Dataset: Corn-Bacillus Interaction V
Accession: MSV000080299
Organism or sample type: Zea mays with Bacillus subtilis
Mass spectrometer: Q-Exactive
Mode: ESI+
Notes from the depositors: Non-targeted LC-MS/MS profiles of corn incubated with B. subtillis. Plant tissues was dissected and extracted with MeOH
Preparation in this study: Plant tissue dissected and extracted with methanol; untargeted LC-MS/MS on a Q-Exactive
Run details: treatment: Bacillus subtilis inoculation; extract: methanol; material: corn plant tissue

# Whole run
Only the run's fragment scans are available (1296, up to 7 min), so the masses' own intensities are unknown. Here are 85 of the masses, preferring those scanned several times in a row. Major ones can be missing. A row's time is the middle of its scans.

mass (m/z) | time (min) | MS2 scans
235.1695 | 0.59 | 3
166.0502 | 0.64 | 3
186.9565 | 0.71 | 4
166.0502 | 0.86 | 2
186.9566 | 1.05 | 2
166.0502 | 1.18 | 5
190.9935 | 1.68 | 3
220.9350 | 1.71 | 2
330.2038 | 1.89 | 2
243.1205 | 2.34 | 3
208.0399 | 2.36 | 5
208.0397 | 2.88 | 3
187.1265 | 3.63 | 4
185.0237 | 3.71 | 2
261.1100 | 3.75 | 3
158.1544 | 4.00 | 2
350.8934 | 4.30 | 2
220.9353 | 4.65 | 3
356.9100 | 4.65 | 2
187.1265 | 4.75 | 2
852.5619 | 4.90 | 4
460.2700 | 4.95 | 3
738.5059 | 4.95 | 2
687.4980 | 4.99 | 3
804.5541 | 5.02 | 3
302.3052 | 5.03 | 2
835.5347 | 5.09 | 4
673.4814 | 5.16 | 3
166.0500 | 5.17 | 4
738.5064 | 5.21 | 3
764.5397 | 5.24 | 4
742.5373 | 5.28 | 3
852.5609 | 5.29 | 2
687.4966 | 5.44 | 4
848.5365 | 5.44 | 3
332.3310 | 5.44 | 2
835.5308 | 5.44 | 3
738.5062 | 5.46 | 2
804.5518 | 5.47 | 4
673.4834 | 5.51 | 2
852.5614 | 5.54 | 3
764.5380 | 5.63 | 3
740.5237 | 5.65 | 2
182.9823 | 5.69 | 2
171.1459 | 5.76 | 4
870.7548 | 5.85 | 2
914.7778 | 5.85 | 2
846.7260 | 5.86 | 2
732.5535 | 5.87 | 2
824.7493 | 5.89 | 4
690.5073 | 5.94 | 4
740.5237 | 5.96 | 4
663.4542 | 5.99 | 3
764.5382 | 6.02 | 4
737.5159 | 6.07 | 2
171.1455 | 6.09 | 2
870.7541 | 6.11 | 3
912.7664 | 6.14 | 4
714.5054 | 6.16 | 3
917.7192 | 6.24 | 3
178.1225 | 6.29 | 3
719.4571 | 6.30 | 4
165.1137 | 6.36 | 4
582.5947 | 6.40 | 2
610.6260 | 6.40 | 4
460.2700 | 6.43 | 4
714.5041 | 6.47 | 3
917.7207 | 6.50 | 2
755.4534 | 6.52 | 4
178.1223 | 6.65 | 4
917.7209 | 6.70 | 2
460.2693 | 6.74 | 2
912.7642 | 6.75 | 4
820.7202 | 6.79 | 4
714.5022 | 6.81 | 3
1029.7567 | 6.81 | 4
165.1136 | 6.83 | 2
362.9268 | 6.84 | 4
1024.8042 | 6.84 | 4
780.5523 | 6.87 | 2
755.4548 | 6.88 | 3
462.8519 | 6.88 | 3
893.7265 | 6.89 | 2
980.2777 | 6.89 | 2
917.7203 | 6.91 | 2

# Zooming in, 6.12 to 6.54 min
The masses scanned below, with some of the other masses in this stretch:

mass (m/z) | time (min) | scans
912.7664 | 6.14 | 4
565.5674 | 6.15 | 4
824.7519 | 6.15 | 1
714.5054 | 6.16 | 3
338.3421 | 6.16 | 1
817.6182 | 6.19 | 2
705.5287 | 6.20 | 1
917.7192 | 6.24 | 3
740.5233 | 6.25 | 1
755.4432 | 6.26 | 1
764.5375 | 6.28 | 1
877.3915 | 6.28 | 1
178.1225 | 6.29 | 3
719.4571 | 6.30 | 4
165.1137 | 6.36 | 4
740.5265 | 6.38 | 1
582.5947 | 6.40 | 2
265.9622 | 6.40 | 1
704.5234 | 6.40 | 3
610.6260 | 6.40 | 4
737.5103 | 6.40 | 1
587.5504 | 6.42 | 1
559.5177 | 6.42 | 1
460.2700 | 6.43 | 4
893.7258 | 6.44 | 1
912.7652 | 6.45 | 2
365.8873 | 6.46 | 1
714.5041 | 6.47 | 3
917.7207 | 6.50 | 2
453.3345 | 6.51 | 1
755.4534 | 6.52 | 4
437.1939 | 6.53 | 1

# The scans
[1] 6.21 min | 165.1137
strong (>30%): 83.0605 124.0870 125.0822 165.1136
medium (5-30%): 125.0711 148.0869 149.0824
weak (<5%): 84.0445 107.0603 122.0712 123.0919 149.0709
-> Ion formula C8H13N4+; adduct and structure open.
Assigned peaks:
83.0605 C4H7N2+ (loss of C4H6N2)
107.0603 C6H7N2+ (loss of C2H6N2)
122.0712 C6H8N3+ (loss of C2H5N)
123.0919 C7H11N2+ (loss of CH2N2)
124.0870 C6H10N3+ (loss of C2H3N)
125.0822 C5H9N4+ (loss of C3H4)
148.0869 C8H10N3+ (loss of NH3)
149.0824 C7H9N4+ (loss of CH4)
165.1136 C8H13N4+ (precursor)

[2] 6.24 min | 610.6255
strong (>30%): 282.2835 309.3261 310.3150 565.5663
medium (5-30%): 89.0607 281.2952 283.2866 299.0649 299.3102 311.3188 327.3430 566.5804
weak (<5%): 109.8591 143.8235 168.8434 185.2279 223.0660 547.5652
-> Ion formula probably C38H80N3O2+. This ion alone may not settle the call. Much of the strong signal is not assigned to this ion.

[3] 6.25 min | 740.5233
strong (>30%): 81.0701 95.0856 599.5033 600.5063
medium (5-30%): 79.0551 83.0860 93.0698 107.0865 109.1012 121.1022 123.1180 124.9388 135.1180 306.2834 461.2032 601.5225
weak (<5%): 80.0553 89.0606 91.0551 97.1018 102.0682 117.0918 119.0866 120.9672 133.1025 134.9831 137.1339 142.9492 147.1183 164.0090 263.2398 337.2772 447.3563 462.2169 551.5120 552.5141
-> phosphatidylethanolamine; PE 36:4; C41H74NO8P; [M+H]+. Only the total of carbons and double bonds is known.
Assigned peaks:
79.0551 C6H7+
81.0701 C6H9+
83.0860 C6H11+
93.0698 C7H9+
95.0856 C7H11+
107.0865 C8H11+
109.1012 C8H13+
121.1022 C9H13+
599.5033 C39H67O4+
601.5225 C39H69O4+

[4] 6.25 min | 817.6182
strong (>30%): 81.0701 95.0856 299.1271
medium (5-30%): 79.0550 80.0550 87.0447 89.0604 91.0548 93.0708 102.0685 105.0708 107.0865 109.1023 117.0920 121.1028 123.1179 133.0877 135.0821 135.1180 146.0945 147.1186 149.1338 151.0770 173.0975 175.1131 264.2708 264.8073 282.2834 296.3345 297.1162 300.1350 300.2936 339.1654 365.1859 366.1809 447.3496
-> By mass alone: 123.1179 C9H15+, 117.0920 C6H13O2+, 107.0865 C8H11+, 105.0708 C8H9+, 95.0856 C7H11+, 93.0708 C7H9+, 91.0548 C7H7+, 89.0604 C4H9O2+, 87.0447 C4H7O2+, 81.0701 C6H9+, 79.0550 C6H7+. No formula scored well. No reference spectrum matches.

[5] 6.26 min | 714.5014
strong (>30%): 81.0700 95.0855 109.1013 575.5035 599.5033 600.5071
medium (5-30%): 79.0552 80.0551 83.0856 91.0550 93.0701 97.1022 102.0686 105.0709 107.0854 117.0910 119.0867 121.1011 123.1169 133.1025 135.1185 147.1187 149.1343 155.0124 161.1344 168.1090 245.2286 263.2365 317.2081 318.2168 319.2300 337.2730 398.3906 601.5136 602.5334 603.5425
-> By mass alone: 123.1169 C9H15+, 121.1011 C9H13+, 109.1013 C8H13+, 107.0854 C8H11+, 105.0709 C8H9+, 97.1022 C7H13+, 95.0855 C7H11+, 93.0701 C7H9+, 91.0550 C7H7+, 83.0856 C6H11+, 81.0700 C6H9+, 79.0552 C6H7+. No formula scored well. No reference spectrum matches.

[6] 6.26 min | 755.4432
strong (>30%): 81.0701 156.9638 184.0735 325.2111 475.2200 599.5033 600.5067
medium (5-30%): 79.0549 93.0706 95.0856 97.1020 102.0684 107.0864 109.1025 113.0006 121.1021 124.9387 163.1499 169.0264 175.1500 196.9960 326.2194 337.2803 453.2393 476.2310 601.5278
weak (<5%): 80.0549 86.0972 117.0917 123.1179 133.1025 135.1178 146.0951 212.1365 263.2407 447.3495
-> By mass alone: 121.1021 C9H13+, 107.0864 C8H11+, 97.1020 C7H13+, 95.0856 C7H11+, 93.0706 C7H9+, 81.0701 C6H9+, 79.0549 C6H7+. No formula scored well. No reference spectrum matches.

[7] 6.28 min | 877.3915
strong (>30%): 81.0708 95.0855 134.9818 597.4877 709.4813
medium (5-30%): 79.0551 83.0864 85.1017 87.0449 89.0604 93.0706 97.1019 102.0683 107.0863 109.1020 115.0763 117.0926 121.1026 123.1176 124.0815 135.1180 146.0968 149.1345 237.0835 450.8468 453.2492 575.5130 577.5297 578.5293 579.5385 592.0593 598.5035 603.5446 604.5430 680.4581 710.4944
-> By mass alone: 146.0968 C10H12N+, 123.1176 C9H15+, 115.0763 C6H11O2+, 109.1020 C8H13+, 107.0863 C8H11+, 97.1019 C7H13+, 95.0855 C7H11+, 93.0706 C7H9+, 89.0604 C4H9O2+, 87.0449 C4H7O2+, 85.1017 C6H13+, 83.0864 C6H11+, 81.0708 C6H9+, 79.0551 C6H7+. No formula scored well. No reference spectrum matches.

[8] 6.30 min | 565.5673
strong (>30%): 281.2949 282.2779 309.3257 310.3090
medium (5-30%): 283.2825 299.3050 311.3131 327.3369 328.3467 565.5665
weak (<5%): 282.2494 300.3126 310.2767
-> [M+H]+ of C36H72N2O2; probably N-[2-(hexadecanoylamino)ethyl]octadecanamide, CCCCCCCCCCCCCCCCCC(=O)NCCNC(=O)CCCCCCCCCCCCCCC or a near isomer. Likely class: Fatty Acyls.
Assigned peaks:
281.2949 C18H37N2+
282.2779 C18H36NO+
299.3050 C18H39N2O+
309.3257 C20H41N2+
310.3090 C20H40NO+
327.3369 C20H43N2O+
565.5665 C36H73N2O2+ (precursor)

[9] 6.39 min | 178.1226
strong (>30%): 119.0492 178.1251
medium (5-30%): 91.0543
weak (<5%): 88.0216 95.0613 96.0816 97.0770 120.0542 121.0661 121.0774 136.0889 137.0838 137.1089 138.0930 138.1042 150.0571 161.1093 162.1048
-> Neutral losses: C3H9N to 119.0492. Ranked ion formulas (unconfirmed): C11H16NO+, score 0.64. If right, neutral C11H15NO, [M+H]+. Under C11H16NO+: fragments: 119.0492 C8H7O+, 91.0543 C7H7+. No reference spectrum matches.

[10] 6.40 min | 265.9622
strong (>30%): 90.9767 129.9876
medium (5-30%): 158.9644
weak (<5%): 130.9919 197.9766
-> Likely inorganic or metal-containing ion.

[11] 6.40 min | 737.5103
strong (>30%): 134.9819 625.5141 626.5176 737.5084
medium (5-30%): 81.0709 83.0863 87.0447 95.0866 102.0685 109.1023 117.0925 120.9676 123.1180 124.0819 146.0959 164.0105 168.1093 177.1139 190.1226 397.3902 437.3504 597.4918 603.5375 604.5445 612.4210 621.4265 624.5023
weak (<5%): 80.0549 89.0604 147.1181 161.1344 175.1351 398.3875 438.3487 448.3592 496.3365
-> Ion formula probably C40H75NaO8P+. This ion alone may not settle the call.
Assigned peaks:
81.0709 C6H9+
83.0863 C6H11+
87.0447 C4H7O2+
95.0866 C7H11+
120.9676 C2H2O4P+
134.9819 CH5NaO4P+
597.4918 C39H65O4+
603.5375 C39H71O4+
621.4265 C34H63NaO6P+
737.5084 C40H75NaO8P+ (precursor)

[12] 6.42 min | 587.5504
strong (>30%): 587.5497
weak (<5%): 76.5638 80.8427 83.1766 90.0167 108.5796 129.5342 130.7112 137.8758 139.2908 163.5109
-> Ion formula C36H72N2NaO2+; adduct and structure open. This ion alone may not settle the call.

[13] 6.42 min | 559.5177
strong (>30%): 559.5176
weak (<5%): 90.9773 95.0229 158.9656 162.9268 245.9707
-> Ion formula C34H68N2NaO2+; adduct and structure open. This ion alone may not settle the call.

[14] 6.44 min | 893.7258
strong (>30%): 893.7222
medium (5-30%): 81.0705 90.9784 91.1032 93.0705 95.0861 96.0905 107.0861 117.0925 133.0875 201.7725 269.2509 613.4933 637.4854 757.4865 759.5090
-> Ion formula probably C57H97O7+. This ion alone may not settle the call.

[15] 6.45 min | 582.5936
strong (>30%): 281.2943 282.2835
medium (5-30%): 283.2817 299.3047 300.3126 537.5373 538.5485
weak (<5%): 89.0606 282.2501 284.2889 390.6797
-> Ion formula probably C36H76N3O2+. Much of the strong signal is not assigned to this ion.

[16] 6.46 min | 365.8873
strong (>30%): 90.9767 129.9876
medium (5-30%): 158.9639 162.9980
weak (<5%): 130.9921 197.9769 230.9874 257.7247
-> Likely inorganic or metal-containing ion.

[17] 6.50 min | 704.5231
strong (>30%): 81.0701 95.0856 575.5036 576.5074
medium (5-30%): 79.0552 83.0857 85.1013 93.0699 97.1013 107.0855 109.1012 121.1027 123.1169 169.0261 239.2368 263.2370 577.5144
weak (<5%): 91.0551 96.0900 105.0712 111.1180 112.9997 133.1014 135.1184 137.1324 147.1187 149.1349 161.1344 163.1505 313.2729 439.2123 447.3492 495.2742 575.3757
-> Likely formula C38H71O8P ([M+NH4]+, ion C38H75NO8P+). Likely class: Glycerophospholipids.
Assigned peaks:
79.0552 C6H7+
81.0701 C6H9+
83.0857 C6H11+
85.1013 C6H13+
93.0699 C7H9+
95.0856 C7H11+
97.1013 C7H13+
107.0855 C8H11+
109.1012 C8H13+
123.1169 C9H15+
133.1014 C10H13+
137.1324 C10H17+
169.0261 C4H10O5P+
239.2368 C16H31O+
263.2370 C18H31O+
575.5036 C37H67O4+

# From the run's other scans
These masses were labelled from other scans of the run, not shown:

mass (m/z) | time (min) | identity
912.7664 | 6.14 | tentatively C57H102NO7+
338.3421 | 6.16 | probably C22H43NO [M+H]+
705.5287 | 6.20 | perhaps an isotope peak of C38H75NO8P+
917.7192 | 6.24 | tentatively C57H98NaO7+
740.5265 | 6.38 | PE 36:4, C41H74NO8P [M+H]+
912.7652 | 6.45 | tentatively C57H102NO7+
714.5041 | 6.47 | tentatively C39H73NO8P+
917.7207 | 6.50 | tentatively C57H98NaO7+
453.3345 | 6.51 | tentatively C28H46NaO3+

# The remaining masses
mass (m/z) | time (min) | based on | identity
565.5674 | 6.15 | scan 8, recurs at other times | likely N-[2-(hexadecanoylamino)ethyl]octadecanamide or an isomer, C36H72N2O2 [M+H]+, usually a lab contaminant (perhaps background, or a peak's tail)
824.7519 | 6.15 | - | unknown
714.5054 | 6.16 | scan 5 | unknown
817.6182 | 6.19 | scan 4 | unknown
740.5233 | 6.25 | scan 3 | PE 36:4, C41H74NO8P [M+H]+
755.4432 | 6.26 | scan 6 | unknown
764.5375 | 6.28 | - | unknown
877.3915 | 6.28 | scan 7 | unknown
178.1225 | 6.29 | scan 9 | unknown
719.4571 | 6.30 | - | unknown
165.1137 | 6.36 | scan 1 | C8H13N4+
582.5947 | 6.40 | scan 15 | tentatively C36H76N3O2+ (the spectrum may be mixed)
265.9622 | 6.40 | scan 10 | probably an inorganic or metal-containing ion
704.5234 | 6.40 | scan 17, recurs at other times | probably C38H71O8P [M+NH4]+ (perhaps background, or a peak's tail)
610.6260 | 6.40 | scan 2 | tentatively C38H80N3O2+ (the spectrum may be mixed)
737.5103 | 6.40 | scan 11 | tentatively C40H75NaO8P+
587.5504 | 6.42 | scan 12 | probably C36H72N2NaO2+
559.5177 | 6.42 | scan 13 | probably C34H68N2NaO2+
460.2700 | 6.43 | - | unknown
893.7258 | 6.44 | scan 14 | tentatively C57H97O7+
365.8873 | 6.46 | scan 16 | probably an inorganic or metal-containing ion
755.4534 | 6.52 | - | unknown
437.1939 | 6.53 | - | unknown